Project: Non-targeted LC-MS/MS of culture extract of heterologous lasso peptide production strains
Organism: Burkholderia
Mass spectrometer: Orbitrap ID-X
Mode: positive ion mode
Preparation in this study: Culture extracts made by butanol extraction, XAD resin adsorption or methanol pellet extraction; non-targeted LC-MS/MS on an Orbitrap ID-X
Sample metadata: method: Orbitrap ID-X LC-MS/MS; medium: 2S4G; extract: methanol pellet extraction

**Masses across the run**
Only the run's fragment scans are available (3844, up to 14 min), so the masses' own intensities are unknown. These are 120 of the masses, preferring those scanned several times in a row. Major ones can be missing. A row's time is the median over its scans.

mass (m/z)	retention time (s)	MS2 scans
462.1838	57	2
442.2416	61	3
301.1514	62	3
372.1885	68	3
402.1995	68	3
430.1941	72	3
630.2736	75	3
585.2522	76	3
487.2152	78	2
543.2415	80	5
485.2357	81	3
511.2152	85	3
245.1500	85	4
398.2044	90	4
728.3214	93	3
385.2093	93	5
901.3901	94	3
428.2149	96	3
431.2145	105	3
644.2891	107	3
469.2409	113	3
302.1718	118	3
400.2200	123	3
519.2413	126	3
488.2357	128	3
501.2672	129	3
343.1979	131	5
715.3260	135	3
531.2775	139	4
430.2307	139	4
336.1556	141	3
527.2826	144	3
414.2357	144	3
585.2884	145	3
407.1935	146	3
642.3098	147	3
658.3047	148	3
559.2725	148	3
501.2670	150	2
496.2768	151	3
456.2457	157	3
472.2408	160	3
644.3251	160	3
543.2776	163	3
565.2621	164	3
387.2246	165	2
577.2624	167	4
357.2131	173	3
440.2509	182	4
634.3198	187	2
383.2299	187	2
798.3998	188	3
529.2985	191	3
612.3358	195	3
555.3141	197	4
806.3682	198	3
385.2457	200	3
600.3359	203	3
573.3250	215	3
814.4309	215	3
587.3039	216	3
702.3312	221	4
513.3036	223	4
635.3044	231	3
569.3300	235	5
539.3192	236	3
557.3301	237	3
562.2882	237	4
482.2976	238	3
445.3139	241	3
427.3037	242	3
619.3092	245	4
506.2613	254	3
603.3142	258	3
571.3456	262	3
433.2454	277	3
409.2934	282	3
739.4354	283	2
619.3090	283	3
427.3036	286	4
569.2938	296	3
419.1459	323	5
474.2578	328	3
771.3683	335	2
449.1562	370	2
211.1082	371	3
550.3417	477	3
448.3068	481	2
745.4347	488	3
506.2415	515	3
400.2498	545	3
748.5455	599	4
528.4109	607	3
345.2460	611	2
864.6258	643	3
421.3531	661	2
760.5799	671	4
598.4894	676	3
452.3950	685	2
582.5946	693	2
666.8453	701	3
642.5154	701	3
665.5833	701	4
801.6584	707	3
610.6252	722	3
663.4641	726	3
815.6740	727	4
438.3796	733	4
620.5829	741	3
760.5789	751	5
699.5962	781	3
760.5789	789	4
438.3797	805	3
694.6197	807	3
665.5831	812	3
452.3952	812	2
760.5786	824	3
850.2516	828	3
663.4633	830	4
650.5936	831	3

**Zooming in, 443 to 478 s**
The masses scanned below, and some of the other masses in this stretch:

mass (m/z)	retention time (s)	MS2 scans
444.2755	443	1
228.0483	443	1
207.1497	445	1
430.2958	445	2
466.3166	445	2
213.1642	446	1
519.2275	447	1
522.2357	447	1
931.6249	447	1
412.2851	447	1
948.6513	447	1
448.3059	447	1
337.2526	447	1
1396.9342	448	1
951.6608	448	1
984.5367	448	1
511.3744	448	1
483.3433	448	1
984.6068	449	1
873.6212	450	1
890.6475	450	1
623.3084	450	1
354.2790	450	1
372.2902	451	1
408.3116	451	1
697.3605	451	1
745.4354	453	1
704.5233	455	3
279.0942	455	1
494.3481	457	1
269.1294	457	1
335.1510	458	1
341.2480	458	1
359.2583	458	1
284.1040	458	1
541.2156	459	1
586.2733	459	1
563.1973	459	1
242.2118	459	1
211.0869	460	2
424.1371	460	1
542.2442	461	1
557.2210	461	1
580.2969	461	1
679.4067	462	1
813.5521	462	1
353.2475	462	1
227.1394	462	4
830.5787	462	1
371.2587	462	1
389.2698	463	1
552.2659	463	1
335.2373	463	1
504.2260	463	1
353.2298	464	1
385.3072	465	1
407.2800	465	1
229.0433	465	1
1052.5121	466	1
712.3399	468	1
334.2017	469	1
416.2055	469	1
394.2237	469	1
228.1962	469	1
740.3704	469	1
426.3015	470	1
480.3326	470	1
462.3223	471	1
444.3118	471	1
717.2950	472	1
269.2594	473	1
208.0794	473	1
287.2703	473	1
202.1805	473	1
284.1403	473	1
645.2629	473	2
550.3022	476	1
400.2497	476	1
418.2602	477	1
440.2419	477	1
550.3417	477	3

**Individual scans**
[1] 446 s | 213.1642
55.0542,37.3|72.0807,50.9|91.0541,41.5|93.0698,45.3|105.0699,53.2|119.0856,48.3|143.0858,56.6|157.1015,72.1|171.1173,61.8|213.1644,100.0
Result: Losses from the precursor: C3H6 to 171.1173, C4H8 to 157.1015. By mass alone: 171.1173 C13H15+, 157.1015 C12H13+, 143.0858 C11H11+, 119.0856 C9H11+, 105.0699 C8H9+, 93.0698 C7H9+, 91.0541 C7H7+, 55.0542 C4H7+. Possible markers: 91.0541 (benzyl or tropylium). Formula: undetermined. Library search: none.

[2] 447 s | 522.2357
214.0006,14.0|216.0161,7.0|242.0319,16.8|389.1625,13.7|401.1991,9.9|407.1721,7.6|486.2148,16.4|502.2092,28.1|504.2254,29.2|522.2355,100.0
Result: Losses from the precursor: H2O to 504.2254, 2 H2O to 486.2148. Formula: undetermined. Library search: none.

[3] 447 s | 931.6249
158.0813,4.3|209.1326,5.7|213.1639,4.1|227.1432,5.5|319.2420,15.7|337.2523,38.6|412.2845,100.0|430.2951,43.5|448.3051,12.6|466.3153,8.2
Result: The ion is C52H87N2O12+. Confidence 1.00. Likely class: Steroids and steroid derivatives.
Peak formulas, by exact mass: 158.0813 C7H12NO3+; 209.1326 C16H17+; 213.1639 C16H21+; 227.1432 C16H19O+; 319.2420 C24H31+; 337.2523 C24H33O+; 412.2845 C26H38NO3+; 430.2951 C26H40NO4+; 448.3051 C26H42NO5+; 466.3153 C26H44NO6+

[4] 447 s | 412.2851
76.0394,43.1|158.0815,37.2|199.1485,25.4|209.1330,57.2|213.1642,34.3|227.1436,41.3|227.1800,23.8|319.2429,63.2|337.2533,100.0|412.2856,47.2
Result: The ion is C26H38NO3+. Confidence 0.99. Likely class: Steroids and steroid derivatives. Possibly formed in the source.
Peak formulas, by exact mass: 76.0394 C2H6NO2+; 158.0815 C7H12NO3+; 199.1485 C15H19+; 209.1330 C16H17+; 213.1642 C16H21+ loss of C10H17NO3; 227.1436 C16H19O+ loss of C10H19NO2; 227.1800 C17H23+ loss of C9H15NO3; 319.2429 C24H31+ loss of C2H7NO3; 337.2533 C24H33O+ loss of C2H5NO2; 412.2856 C26H38NO3+ (precursor)

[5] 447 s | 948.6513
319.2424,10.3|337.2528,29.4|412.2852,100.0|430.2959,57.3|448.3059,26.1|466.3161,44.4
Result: [2M+NH4]+ of C26H43NO6; best candidate, uncertain: glycocholic acid, CC(CCC(=O)NCC(=O)O)C1CCC2C3C(O)CC4CC(O)CCC4(C)C3CC(O)C12C. Confidence 0.67. Likely class: Steroids and steroid derivatives. This ion alone may not settle the call.
Peak formulas, by exact mass: 319.2424 C24H31+; 337.2528 C24H33O+; 412.2852 C26H38NO3+; 430.2959 C26H40NO4+; 448.3059 C26H42NO5+; 466.3161 C26H44NO6+

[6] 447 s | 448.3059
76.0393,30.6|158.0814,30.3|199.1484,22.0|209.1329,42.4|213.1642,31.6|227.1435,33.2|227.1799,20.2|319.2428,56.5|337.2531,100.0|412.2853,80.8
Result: Comes out with scan 5, and together they fit one molecule, C26H43NO6, as [2M+NH4]+ there and [M+H-H2O]+ here. The ion is then C26H42NO5+.
Peak formulas, by exact mass: 76.0393 C2H6NO2+; 158.0814 C7H12NO3+; 199.1484 C15H19+; 209.1329 C16H17+; 213.1642 C16H21+; 227.1435 C16H19O+; 227.1799 C17H23+; 319.2428 C24H31+; 337.2531 C24H33O+; 412.2853 C26H38NO3+ loss of 2 H2O

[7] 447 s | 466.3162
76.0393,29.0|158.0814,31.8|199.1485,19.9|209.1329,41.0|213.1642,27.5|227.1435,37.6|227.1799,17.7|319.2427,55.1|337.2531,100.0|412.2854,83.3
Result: Appears at about the same time as scan 5, and the two masses fit one molecule, C26H43NO6, as [2M+NH4]+ there and [M+H]+ here. C26H43NO6, seen as [M+H]+. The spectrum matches glycocholic acid, CC(CCC(O)=NCC(=O)O)C1CCC2C3C(O)CC4CC(O)CCC4(C)C3CC(O)C12C (MSI level 2). Compound class: Lipids and lipid-like molecules > Steroids and steroid derivatives.
Peak formulas, by exact mass: 76.0393 C2H6NO2+; 158.0814 C7H12NO3+; 199.1485 C15H19+; 209.1329 C16H17+; 213.1642 C16H21+; 227.1435 C16H19O+; 227.1799 C17H23+; 319.2427 C24H31+; 337.2531 C24H33O+; 412.2854 C26H38NO3+ loss of 3 H2O

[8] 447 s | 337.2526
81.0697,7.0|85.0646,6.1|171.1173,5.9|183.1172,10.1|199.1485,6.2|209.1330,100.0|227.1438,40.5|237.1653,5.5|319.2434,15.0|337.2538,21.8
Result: Best ion formula, uncertain: C24H33O+. Possibly formed in the source. Confidence 0.84.
Peak formulas, by exact mass: 81.0697 C6H9+; 85.0646 C5H9O+; 171.1173 C13H15+ loss of C11H18O; 183.1172 C14H15+ loss of C10H18O; 199.1485 C15H19+ loss of C9H14O; 209.1330 C16H17+ loss of C8H16O; 227.1438 C16H19O+ loss of C8H14; 319.2434 C24H31+ loss of H2O; 337.2538 C24H33O+ (precursor)

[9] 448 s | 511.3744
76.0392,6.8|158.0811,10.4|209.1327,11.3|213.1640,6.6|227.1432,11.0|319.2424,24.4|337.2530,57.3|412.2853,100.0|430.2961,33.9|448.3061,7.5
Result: Ion C28H51N2O6+, likely [M+NH4]+ of C28H47NO6; structure open. Confidence 0.83. Likely class: Steroids and steroid derivatives.
Peak formulas, by exact mass: 76.0392 C2H6NO2+; 158.0811 C7H12NO3+; 209.1327 C16H17+; 213.1640 C16H21+; 227.1432 C16H19O+; 412.2853 C26H38NO3+; 430.2961 C26H40NO4+; 448.3061 C26H42NO5+

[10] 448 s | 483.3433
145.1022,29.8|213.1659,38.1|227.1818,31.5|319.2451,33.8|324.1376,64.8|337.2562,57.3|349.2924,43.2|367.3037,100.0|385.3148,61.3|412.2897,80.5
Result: Comes out with scan 7, and the two masses fit one molecule, C26H43NO6, as [M+H]+ there and [M+NH4]+ here. The ion is then C26H47N2O6+.

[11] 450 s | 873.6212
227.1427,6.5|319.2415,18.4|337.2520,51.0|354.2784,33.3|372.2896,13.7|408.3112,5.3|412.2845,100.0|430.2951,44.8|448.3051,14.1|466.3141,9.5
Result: Ion C50H85N2O10+, likely [M+NH4]+ of C50H81NO10; structure open. Confidence 0.74.
Ranked candidates: 0.20 CC(CCC(=O)NCC(=O)OC1CCC2(C)C(C1)CC(O)C1C2CC(O)C2(C)C(C(C)CCC(=O)O)CCC12)C1CCC2C3C(O)CC4CC(O)CCC4(C)C3CC(O)C12C as [M+NH4]+; 0.06 CC(CCC(=O)NC(O)C(O)NC(=O)CCC(C)C1CCC2C3C(O)CC4CC(O)CCC4(C)C3CC(O)C12C)C1CCC2C3C(O)CC4CC(O)CCC4(C)C3CC(O)C12C as [M+H]+ (in silico); 0.05 CC(CCC(=O)OC1CCC2(C)C(C1)CC(O)C1C2CC(O)C2(C)C(C(C)CCC(=O)NCC(=O)O)CCC12)C1CCC2C3C(O)CC4CC(O)CCC4(C)C3CC(O)C12C as [M+NH4]+; 0.69 something else
Peak formulas, by exact mass: 227.1427 C16H19O+; 319.2415 C24H31+; 337.2520 C24H33O+; 354.2784 C24H36NO+; 372.2896 C24H38NO2+; 408.3112 C24H42NO4+; 412.2845 C26H38NO3+; 430.2951 C26H40NO4+; 448.3051 C26H42NO5+

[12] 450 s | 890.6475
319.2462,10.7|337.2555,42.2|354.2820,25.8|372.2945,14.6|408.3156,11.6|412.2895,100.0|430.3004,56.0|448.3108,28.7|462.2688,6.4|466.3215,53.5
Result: Best ion formula, uncertain: C50H88N3O10+. This ion alone may not settle the call. Confidence 0.72.
Peak formulas, by exact mass: 412.2895 C19H42NO8+; 448.3108 C34H40+•; 462.2688 C22H40NO9+; 466.3215 C32H40N3+

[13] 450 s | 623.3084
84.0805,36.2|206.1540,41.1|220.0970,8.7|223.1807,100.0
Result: Ion C33H43N4O8+, likely [M+H]+ of C33H42N4O8; structure open. Confidence 0.85. Likely class: Benzene and substituted derivatives.
Peak formulas, by exact mass: 84.0805 C5H10N+; 206.1540 C13H20NO+; 220.0970 C12H14NO3+; 223.1807 C13H23N2O+

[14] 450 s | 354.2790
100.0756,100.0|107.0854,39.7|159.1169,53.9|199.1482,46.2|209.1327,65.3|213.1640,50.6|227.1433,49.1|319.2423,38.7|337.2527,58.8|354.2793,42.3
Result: [M+H-2H2O]+ of C24H39NO3; best candidate, uncertain: CC(CCC(N)=O)C1CCC2=C3CCC4CC(O)CCC4(C)C3CC(O)C21C. Confidence 0.66. Likely class: Steroids and steroid derivatives.
Ranked candidates for C24H39NO3 [M+H-2H2O]+: 0.66 CC(CCC(N)=O)C1CCC2=C3CCC4CC(O)CCC4(C)C3CC(O)C21C; 0.04 CC(CCC(N)=O)C1CCC2C3C(=O)CC4CC(O)CCC4(C)C3CCC12C; 0.30 something else
Peak formulas, by exact mass: 100.0756 C5H10NO+; 107.0854 C8H11+; 159.1169 C12H15+ loss of C12H21NO; 199.1482 C15H19+ loss of C9H17NO; 209.1327 C16H17+ loss of C8H19NO; 213.1640 C16H21+ loss of C8H15NO; 227.1433 C16H19O+ loss of C8H17N; 319.2423 C24H31+ loss of H2O + NH3; 337.2527 C24H33O+ loss of NH3; 354.2793 C24H36NO+ (precursor)

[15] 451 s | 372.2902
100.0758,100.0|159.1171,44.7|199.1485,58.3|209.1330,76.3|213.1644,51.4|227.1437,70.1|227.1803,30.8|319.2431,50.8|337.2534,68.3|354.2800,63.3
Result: Elutes with scan 14, and together they fit one molecule, C24H39NO3, as [M+H-2H2O]+ there and [M+H-H2O]+ here. Without that clue: Tentatively CC(CCC(N)=O)C1CCC2C3C(O)CC4CC(O)CCC4(C)C3CC(O)C12C or a related isomer (C24H41NO4, [M+H-2H2O]+). Confidence 0.52. Likely class: Steroids and steroid derivatives.
Ranked candidates for C24H41NO4 [M+H-2H2O]+: 0.38 CC(CCC(N)=O)C1CCC2C3C(O)CC4CC(O)CCC4(C)C3CC(O)C12C; 0.62 something else
Peak formulas, by exact mass: 100.0758 C5H10NO+; 159.1171 C12H15+; 199.1485 C15H19+ loss of C9H19NO2; 213.1644 C16H21+ loss of C8H17NO2; 227.1437 C16H19O+ loss of C8H19NO; 227.1803 C17H23+ loss of C7H15NO2; 319.2431 C24H31+ loss of 2 H2O + NH3; 337.2534 C24H33O+ loss of H2O + NH3; 354.2800 C24H36NO+ loss of H2O

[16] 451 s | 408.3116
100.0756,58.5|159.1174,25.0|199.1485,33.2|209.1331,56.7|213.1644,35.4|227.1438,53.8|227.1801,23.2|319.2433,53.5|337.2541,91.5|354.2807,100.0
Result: Ion C24H42NO4+, likely [M+H]+ of C24H41NO4; structure open. Confidence 0.91. Likely class: Steroids and steroid derivatives.
Ranked candidates for C24H41NO4 [M+H]+: 0.45 CC(CCC(N)=O)C1CCC2C3C(O)CC4CC(O)CCC4(C)C3CC(O)C12C; 0.05 CC(CCC(=O)O)C1CCC2C3C(O)CC4CC(N)CCC4(C)C3CC(O)C12C; 0.50 something else
Peak formulas, by exact mass: 100.0756 C5H10NO+; 159.1174 C12H15+; 199.1485 C15H19+; 209.1331 C16H17+; 213.1644 C16H21+; 319.2433 C24H31+

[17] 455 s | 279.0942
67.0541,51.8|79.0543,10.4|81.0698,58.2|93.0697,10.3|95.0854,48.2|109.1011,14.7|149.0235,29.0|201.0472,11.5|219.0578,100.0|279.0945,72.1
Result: The ion is C18H16OP+.

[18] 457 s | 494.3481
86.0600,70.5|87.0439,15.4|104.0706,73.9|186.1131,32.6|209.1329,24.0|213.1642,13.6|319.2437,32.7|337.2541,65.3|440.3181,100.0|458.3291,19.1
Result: Ion C28H48NO6+, likely [M+H]+ of C28H47NO6; structure open. Confidence 0.97. Likely class: Steroids and steroid derivatives.
Ranked candidates for C28H47NO6 [M+H]+: 0.05 CCOC(=O)CNC(=O)CCC(C)C1CCC2C3C(O)CC4CC(O)CCC4(C)C3CC(O)C12C; 0.05 CC(CCC(=O)NCCCC(=O)O)C1CCC2C3C(O)CC4CC(O)CCC4(C)C3CC(O)C12C (in silico); 0.90 something else
Peak formulas, by exact mass: 86.0600 C4H8NO+; 87.0439 C4H7O2+; 104.0706 C4H10NO2+; 186.1131 C9H16NO3+; 209.1329 C16H17+; 213.1642 C16H21+

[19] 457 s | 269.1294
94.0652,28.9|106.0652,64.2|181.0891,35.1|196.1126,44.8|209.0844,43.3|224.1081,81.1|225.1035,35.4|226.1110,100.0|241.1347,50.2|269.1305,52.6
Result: Losses from the precursor: CO to 241.1347, CH3NO to 224.1081. By mass alone: 106.0652 C7H8N+, 94.0652 C6H8N+. Formula: undetermined. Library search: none.

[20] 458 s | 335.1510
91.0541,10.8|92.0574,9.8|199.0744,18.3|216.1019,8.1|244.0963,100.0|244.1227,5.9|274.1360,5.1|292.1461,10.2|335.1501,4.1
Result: Formula candidates: C19H19N4O2+ 0.70. The first would be C19H18N4O2 as [M+H]+. If C19H19N4O2+: assigned ions: 216.1019 C13H14NO2+, 91.0541 C7H7+. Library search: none.

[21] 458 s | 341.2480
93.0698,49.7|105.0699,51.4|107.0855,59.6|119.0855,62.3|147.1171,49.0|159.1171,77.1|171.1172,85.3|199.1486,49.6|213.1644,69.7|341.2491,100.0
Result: The ion is C23H33O2+. Confidence 1.00.
Peak formulas, by exact mass: 93.0698 C7H9+; 105.0699 C8H9+; 107.0855 C8H11+; 119.0855 C9H11+; 147.1171 C11H15+ loss of C12H18O2; 159.1171 C12H15+ loss of C11H18O2; 171.1172 C13H15+ loss of C10H18O2; 199.1486 C15H19+ loss of C8H14O2; 213.1644 C16H21+ loss of C7H12O2; 341.2491 C23H33O2+ (precursor)

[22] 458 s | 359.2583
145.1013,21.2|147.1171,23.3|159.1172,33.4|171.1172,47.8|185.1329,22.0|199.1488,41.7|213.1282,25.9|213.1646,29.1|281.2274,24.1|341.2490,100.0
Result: The ion is C23H35O3+. Confidence 1.00.
Peak formulas, by exact mass: 145.1013 C11H13+; 147.1171 C11H15+; 159.1172 C12H15+; 171.1172 C13H15+ loss of C10H20O3; 185.1329 C14H17+ loss of C9H18O3; 199.1488 C15H19+ loss of C8H16O3; 213.1282 C15H17O+ loss of C8H18O2; 213.1646 C16H21+ loss of C7H14O3; 281.2274 C21H29+ loss of C2H6O3; 341.2490 C23H33O2+ loss of H2O

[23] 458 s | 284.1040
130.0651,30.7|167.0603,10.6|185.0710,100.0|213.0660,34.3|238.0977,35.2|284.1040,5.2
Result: Ion C15H14N3O3+, likely [M+H]+ of C15H13N3O3; structure open. Confidence 0.97.
Ranked candidates for C15H13N3O3 [M+H]+: 0.29 2-(9H-pyrido[3,4-b]indole-3-carbonylamino)propanoic acid, CC(NC(=O)c1cc2c(cn1)[nH]c1ccccc12)C(=O)O; 0.15 CC(NC(=O)c1nccc2c1[nH]c1ccccc12)C(=O)O (in silico); 0.56 something else
Peak formulas, by exact mass: 130.0651 C9H8N+ loss of C6H6N2O3; 167.0603 C11H7N2+ loss of C4H7NO3; 185.0710 C11H9N2O+ loss of C4H5NO2; 213.0660 C12H9N2O2+ loss of C3H5NO; 238.0977 C14H12N3O+ loss of CH2O2; 284.1040 C15H14N3O3+ (precursor)

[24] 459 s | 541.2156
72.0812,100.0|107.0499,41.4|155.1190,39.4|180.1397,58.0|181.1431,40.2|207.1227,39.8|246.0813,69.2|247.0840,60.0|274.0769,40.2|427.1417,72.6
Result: Likely Romidepsin, CC=C1NC(=O)C2CSSCCC=CC(CC(=O)NC(C(C)C)C(=O)N2)OC(=O)C(C(C)C)NC1=O or a close isomer (C24H36N4O6S2, [M+H]+). Confidence 0.75.
Ranked candidates for C24H36N4O6S2 [M+H]+: 0.29 Romidepsin, CC=C1NC(=O)C2CSSCCC=CC(CC(=O)NC(C(C)C)C(=O)N2)OC(=O)C(C(C)C)NC1=O; 0.71 something else
Peak formulas, by exact mass: 72.0812 C4H10N+; 107.0499 C7H7O+; 246.0813 C13H14N2OS+•; 247.0840 C13H13NO4+•

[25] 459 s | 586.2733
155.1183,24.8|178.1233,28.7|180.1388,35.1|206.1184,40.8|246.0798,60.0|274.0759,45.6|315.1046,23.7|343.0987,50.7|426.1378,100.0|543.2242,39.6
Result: By mass alone: 155.1183 C8H15N2O+. Formula: undetermined. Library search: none.

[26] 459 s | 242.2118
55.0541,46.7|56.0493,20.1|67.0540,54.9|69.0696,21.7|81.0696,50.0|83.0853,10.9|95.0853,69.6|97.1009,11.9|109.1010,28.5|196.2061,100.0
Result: Ion C14H28NO2+, likely [M+H]+ of C14H27NO2; structure open. Confidence 0.84.
Peak formulas, by exact mass: 55.0541 C4H7+ loss of C10H21NO2; 56.0493 C3H6N+ loss of C11H22O2; 67.0540 C5H7+ loss of C9H21NO2; 69.0696 C5H9+ loss of C9H19NO2; 81.0696 C6H9+ loss of C8H19NO2; 83.0853 C6H11+ loss of C8H17NO2; 95.0853 C7H11+ loss of C7H17NO2; 97.1009 C7H13+ loss of C7H15NO2; 109.1010 C8H13+ loss of C6H15NO2; 196.2061 C13H26N+ loss of CH2O2

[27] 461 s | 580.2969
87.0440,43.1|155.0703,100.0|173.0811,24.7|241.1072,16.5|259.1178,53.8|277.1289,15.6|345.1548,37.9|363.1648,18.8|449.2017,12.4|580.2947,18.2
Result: Ion C26H46NO13+, likely [M+NH4]+ of C26H42O13; structure open. Confidence 0.96. Likely class: Carboxylic acids and derivatives.
Ranked candidates for C26H42O13 [M+NH4]+: 0.13 CCOC(=O)CC(C)OC(=O)CC(C)OC(=O)CC(C)OC(=O)CC(C)OC(=O)CC(C)OC(=O)CC(C)O (in silico); 0.87 something else
Peak formulas, by exact mass: 87.0440 C4H7O2+; 155.0703 C8H11O3+; 173.0811 C8H13O4+; 241.1072 C12H17O5+; 259.1178 C12H19O6+; 277.1289 C12H21O7+; 345.1548 C16H25O8+; 363.1648 C16H27O9+; 449.2017 C20H33O11+ loss of C6H13NO2; 580.2947 C26H46NO13+ (precursor)

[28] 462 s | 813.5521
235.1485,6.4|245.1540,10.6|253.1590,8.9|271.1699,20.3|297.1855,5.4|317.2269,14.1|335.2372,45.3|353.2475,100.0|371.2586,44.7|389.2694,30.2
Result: The ion is C48H77O10+. Confidence 1.00. Likely class: Steroids and steroid derivatives.
Peak formulas, by exact mass: 235.1485 C18H19+; 245.1540 C16H21O2+; 253.1590 C18H21O+; 271.1699 C18H23O2+; 297.1855 C20H25O2+; 317.2269 C24H29+; 335.2372 C24H31O+; 353.2475 C24H33O2+; 371.2586 C24H35O3+; 389.2694 C24H37O4+

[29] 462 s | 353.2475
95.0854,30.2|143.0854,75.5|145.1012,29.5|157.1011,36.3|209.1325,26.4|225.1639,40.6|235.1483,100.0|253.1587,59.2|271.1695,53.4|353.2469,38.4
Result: The ion is C24H33O2+. Confidence 0.99. Likely class: Steroids and steroid derivatives.
Peak formulas, by exact mass: 95.0854 C7H11+; 143.0854 C11H11+; 145.1012 C11H13+; 157.1011 C12H13+ loss of C12H20O2; 209.1325 C16H17+ loss of C8H16O2; 225.1639 C17H21+ loss of C7H12O2; 235.1483 C18H19+ loss of C6H14O2; 253.1587 C18H21O+ loss of C6H12O; 271.1695 C18H23O2+ loss of C6H10; 353.2469 C24H33O2+ (precursor)

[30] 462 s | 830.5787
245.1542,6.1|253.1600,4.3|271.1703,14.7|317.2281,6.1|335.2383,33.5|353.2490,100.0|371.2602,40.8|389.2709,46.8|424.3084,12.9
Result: The ion is C48H80NO10+. This ion alone may not settle the call. Confidence 0.90.
Peak formulas, by exact mass: 245.1542 C16H21O2+; 271.1703 C18H23O2+; 335.2383 C24H31O+; 353.2490 C24H33O2+; 371.2602 C27H33N+•; 389.2709 C27H35NO+•

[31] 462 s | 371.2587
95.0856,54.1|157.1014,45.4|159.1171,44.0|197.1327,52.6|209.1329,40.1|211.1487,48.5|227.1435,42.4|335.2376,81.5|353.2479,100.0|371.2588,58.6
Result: The ion is C24H35O3+. Confidence 1.00. Likely class: Steroids and steroid derivatives.
Peak formulas, by exact mass: 95.0856 C7H11+; 157.1014 C12H13+; 159.1171 C12H15+; 197.1327 C15H17+ loss of C9H18O3; 209.1329 C16H17+ loss of C8H18O3; 211.1487 C16H19+ loss of C8H16O3; 227.1435 C16H19O+ loss of C8H16O2; 335.2376 C24H31O+ loss of 2 H2O; 353.2479 C24H33O2+ loss of H2O; 371.2588 C24H35O3+ (precursor)

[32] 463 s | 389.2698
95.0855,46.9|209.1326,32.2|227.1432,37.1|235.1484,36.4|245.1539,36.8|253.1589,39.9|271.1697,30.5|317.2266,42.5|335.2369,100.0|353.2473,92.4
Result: The ion is C24H37O4+. Confidence 1.00.
Peak formulas, by exact mass: 95.0855 C7H11+; 209.1326 C16H17+; 227.1432 C16H19O+ loss of C8H18O3; 245.1539 C16H21O2+ loss of C8H16O2; 271.1697 C18H23O2+ loss of C6H14O2; 317.2266 C24H29+; 335.2369 C24H31O+ loss of 3 H2O; 353.2473 C24H33O2+ loss of 2 H2O

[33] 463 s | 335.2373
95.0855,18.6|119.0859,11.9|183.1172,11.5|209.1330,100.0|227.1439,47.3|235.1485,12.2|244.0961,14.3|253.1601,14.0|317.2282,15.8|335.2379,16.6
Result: Best ion formula, uncertain: C24H31O+. Possibly formed in the source. Confidence 0.85.
Peak formulas, by exact mass: 95.0855 C7H11+; 119.0859 C9H11+; 183.1172 C14H15+ loss of C10H16O; 209.1330 C16H17+ loss of C8H14O; 227.1439 C16H19O+ loss of C8H12; 235.1485 C18H19+ loss of C6H12O; 335.2379 C24H31O+ (precursor)

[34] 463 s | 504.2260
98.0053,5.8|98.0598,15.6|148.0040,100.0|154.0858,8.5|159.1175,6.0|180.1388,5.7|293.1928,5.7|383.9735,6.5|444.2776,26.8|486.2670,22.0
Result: By mass alone: 159.1175 C12H15+, 98.0598 C5H8NO+. Formula: undetermined. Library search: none.

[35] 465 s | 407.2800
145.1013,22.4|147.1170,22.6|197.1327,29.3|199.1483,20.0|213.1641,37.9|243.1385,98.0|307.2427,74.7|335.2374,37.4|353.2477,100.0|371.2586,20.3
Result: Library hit: 3-alpha-7-beta-12-keto; C24H38O5; [M+H]+; O=C1CC2C(C(O)CC3CC(O)CCC32C)C2CCC(C(C)CCC(=O)O)C12C.
Peak formulas, by exact mass: 145.1013 C11H13+; 147.1170 C11H15+; 197.1327 C15H17+; 199.1483 C15H19+; 213.1641 C16H21+ loss of C8H18O5; 307.2427 C23H31+; 335.2374 C24H31O+; 353.2477 C24H33O2+ loss of 3 H2O; 371.2586 C24H35O3+ loss of 2 H2O

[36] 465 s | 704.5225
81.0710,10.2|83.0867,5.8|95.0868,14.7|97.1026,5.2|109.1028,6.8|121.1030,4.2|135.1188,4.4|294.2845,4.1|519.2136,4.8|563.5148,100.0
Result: The ion is C38H75NO8P+. Confidence 0.91. Likely class: Glycerophospholipids.
Peak formulas, by exact mass: 563.5148 C33H72O4P+ loss of C5H3NO4

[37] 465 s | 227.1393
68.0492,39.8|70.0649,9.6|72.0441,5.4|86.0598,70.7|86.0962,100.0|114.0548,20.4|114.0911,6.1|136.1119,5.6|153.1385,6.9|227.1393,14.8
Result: Tentative: cyclo(L-Leu-L-4-Hyp) (C11H18N2O3, [M+H]+), CC(C)CC1NC(=O)C2CC(O)CN2C1=O, or a close isomer.
Peak formulas, by exact mass: 68.0492 C4H6N+ loss of C7H13NO3; 70.0649 C4H8N+ loss of C7H11NO3; 72.0441 C3H6NO+ loss of C8H13NO2; 86.0598 C4H8NO+ loss of C7H11NO2; 86.0962 C5H12N+ loss of C6H7NO3; 114.0548 C5H8NO2+ loss of C6H11NO; 114.0911 C6H12NO+ loss of C5H7NO2; 136.1119 C9H14N+ loss of C2H5NO3; 153.1385 C9H17N2+ loss of C2H2O3; 227.1393 C11H19N2O3+ (precursor)

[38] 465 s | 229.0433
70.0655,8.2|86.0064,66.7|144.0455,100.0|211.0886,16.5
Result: Best ion formula, uncertain: C12H9N2OS+. The call may need more than this one scan.

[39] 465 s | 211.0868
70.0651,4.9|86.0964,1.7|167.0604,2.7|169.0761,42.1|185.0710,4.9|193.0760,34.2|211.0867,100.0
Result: [M+H]+, C13H10N2O, CC(=O)c1nccc2c1[nH]c1ccccc12, 1-acetyl beta carboline [level 2]. Belongs to Alkaloids and derivatives > Harmala alkaloids.
Peak formulas, by exact mass: 167.0604 C11H7N2+ loss of C2H4O; 169.0761 C11H9N2+ loss of C2H2O; 185.0710 C11H9N2O+ loss of C2H2; 193.0760 C13H9N2+ loss of H2O; 211.0867 C13H11N2O+ (precursor)

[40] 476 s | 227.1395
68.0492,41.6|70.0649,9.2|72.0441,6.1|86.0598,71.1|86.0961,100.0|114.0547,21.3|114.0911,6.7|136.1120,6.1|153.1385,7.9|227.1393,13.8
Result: Formula C11H18N2O3, ion [M+H]+. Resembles cyclo(L-Leu-L-4-Hyp) (CC(C)CC1NC(=O)C2CC(O)CN2C1=O) but not peak for peak; possibly an isomer.
Peak formulas, by exact mass: 68.0492 C4H6N+ loss of C7H13NO3; 70.0649 C4H8N+ loss of C7H11NO3; 72.0441 C3H6NO+ loss of C8H13NO2; 86.0598 C4H8NO+ loss of C7H11NO2; 86.0961 C5H12N+ loss of C6H7NO3; 114.0547 C5H8NO2+ loss of C6H11NO; 114.0911 C6H12NO+ loss of C5H7NO2; 136.1120 C9H14N+ loss of C2H5NO3; 153.1385 C9H17N2+ loss of C2H2O3; 227.1393 C11H19N2O3+ (precursor)

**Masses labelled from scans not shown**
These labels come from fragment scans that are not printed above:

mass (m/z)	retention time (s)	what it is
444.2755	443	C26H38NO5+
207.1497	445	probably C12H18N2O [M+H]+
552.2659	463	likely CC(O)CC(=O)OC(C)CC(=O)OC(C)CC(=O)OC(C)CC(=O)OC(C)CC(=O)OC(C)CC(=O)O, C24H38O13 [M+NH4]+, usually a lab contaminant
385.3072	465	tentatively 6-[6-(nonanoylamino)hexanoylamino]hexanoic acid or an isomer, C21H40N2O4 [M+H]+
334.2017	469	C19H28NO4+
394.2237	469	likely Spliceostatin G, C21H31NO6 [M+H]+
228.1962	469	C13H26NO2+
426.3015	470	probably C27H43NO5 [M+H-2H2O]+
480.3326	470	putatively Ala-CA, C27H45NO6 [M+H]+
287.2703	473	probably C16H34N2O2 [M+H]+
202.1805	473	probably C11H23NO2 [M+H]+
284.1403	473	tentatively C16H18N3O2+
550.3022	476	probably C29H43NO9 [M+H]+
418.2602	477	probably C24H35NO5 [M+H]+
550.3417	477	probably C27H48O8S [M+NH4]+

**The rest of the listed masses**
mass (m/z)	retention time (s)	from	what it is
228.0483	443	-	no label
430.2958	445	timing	probably [M+H-2H2O]+ of the molecule that gives 466.3166 (putatively glycocholic acid)
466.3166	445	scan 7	putatively glycocholic acid, C26H43NO6 [M+H]+
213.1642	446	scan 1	no label
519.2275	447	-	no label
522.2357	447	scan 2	no label
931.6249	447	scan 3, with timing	probably [2M+H]+ of the molecule that gives 466.3166 (putatively glycocholic acid)
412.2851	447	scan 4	C26H38NO3+
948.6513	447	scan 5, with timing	probably [2M+NH4]+ of the molecule that gives 466.3166 (putatively glycocholic acid)
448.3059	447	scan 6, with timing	probably [M+H-H2O]+ of the molecule that gives 466.3166 (putatively glycocholic acid)
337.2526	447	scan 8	tentatively C24H33O+
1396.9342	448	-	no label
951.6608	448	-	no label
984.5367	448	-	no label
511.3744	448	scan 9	probably C28H47NO6 [M+NH4]+
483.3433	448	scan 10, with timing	probably [M+NH4]+ of the molecule that gives 466.3166 (putatively glycocholic acid)
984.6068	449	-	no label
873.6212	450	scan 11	probably C50H81NO10 [M+NH4]+
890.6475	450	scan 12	tentatively C50H88N3O10+
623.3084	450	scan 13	probably C33H42N4O8 [M+H]+
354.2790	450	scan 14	tentatively CC(CCC(N)=O)C1CCC2=C3CCC4CC(O)CCC4(C)C3CC(O)C21C, C24H39NO3 [M+H-2H2O]+
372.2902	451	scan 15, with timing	tentatively CC(CCC(N)=O)C1CCC2C3C(O)CC4CC(O)CCC4(C)C3CC(O)C12C or an isomer, C24H41NO4 [M+H-2H2O]+, though it may just be [M+H-H2O]+ of the molecule that gives 354.2790 (C24H39NO3)
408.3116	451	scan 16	probably C24H41NO4 [M+H]+
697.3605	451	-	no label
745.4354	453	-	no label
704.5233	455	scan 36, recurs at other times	C38H75NO8P+ (perhaps background, or a peak's tail)
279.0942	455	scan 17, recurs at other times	probably C18H16OP+ (perhaps background, or a peak's tail)
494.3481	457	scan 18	probably C28H47NO6 [M+H]+
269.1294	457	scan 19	no label
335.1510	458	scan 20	no label
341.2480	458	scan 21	C23H33O2+
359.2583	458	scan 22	C23H35O3+
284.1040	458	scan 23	probably C15H13N3O3 [M+H]+
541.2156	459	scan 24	likely Romidepsin or an isomer, C24H36N4O6S2 [M+H]+
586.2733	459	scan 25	no label
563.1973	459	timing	probably [M+Na]+ of the molecule that gives 541.2156 (likely Romidepsin or an isomer)
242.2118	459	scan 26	probably C14H27NO2 [M+H]+
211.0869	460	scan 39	putatively 1-acetyl beta carboline, C13H10N2O [M+H]+
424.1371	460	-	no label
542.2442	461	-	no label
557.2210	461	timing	probably [M+Na]+ of the molecule that gives 552.2659 (C24H38O13), usually a lab contaminant
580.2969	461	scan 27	probably C26H42O13 [M+NH4]+
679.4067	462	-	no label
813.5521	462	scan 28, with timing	probably [2M+H]+ of the molecule that gives 407.2800 (putatively 3-alpha-7-beta-12-keto)
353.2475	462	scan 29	C24H33O2+
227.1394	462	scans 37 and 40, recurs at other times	tentatively cyclo(L-Leu-L-4-Hyp) or an isomer, C11H18N2O3 [M+H]+ (perhaps background, or a peak's tail)
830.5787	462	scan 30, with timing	probably [2M+NH4]+ of the molecule that gives 407.2800 (putatively 3-alpha-7-beta-12-keto)
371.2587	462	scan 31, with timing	probably [M+H-2H2O]+ of the molecule that gives 407.2800 (putatively 3-alpha-7-beta-12-keto)
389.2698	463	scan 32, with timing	probably [M+H-H2O]+ of the molecule that gives 407.2800 (putatively 3-alpha-7-beta-12-keto)
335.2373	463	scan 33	tentatively C24H31O+
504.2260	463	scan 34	no label
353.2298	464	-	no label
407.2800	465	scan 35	putatively 3-alpha-7-beta-12-keto, C24H38O5 [M+H]+
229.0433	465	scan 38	tentatively C12H9N2OS+
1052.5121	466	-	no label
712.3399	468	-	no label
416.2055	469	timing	probably [M+Na]+ of the molecule that gives 394.2237 (likely Spliceostatin G)
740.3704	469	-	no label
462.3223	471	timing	probably [M+H-H2O]+ of the molecule that gives 480.3326 (putatively Ala-CA)
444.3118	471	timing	probably [M+H-2H2O]+ of the molecule that gives 480.3326 (putatively Ala-CA)
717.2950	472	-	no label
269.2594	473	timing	probably [M+H-H2O]+ of the molecule that gives 287.2703 (C16H34N2O2)
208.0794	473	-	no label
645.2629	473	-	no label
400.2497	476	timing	probably [M+H-H2O]+ of the molecule that gives 418.2602 (C24H35NO5)
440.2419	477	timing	probably [M+Na]+ of the molecule that gives 418.2602 (C24H35NO5)

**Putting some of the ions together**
- At 445 s, 6 masses probably come from one molecule, putatively glycocholic acid (C26H43NO6): 466.3166 [M+H]+, 483.3433 [M+NH4]+, 448.3059 [M+H-H2O]+, 430.2958 [M+H-2H2O]+, 931.6249 [2M+H]+ and 948.6513 [2M+NH4]+.
- At 459 s, 2 masses probably come from one molecule, likely Romidepsin or an isomer (C24H36N4O6S2): 541.2156 [M+H]+ and 563.1973 [M+Na]+.
- At 463 s, 2 masses probably come from one molecule, likely CC(O)CC(=O)OC(C)CC(=O)OC(C)CC(=O)OC(C)CC(=O)OC(C)CC(=O)OC(C)CC(=O)O (C24H38O13), usually a lab contaminant: 552.2659 [M+NH4]+ and 557.2210 [M+Na]+.
- At 465 s, 5 masses probably come from one molecule, putatively 3-alpha-7-beta-12-keto (C24H38O5): 407.2800 [M+H]+, 389.2698 [M+H-H2O]+, 371.2587 [M+H-2H2O]+, 813.5521 [2M+H]+ and 830.5787 [2M+NH4]+.
- At 469 s, 2 masses probably come from one molecule, likely Spliceostatin G (C21H31NO6): 394.2237 [M+H]+ and 416.2055 [M+Na]+.
- At 470 s, 3 masses probably come from one molecule, putatively Ala-CA (C27H45NO6): 480.3326 [M+H]+, 462.3223 [M+H-H2O]+ and 444.3118 [M+H-2H2O]+.
- At 473 s, 2 masses probably come from one molecule, C16H34N2O2: 287.2703 [M+H]+ and 269.2594 [M+H-H2O]+.
- At 477 s, 3 masses probably come from one molecule, C24H35NO5: 418.2602 [M+H]+, 440.2419 [M+Na]+ and 400.2497 [M+H-H2O]+.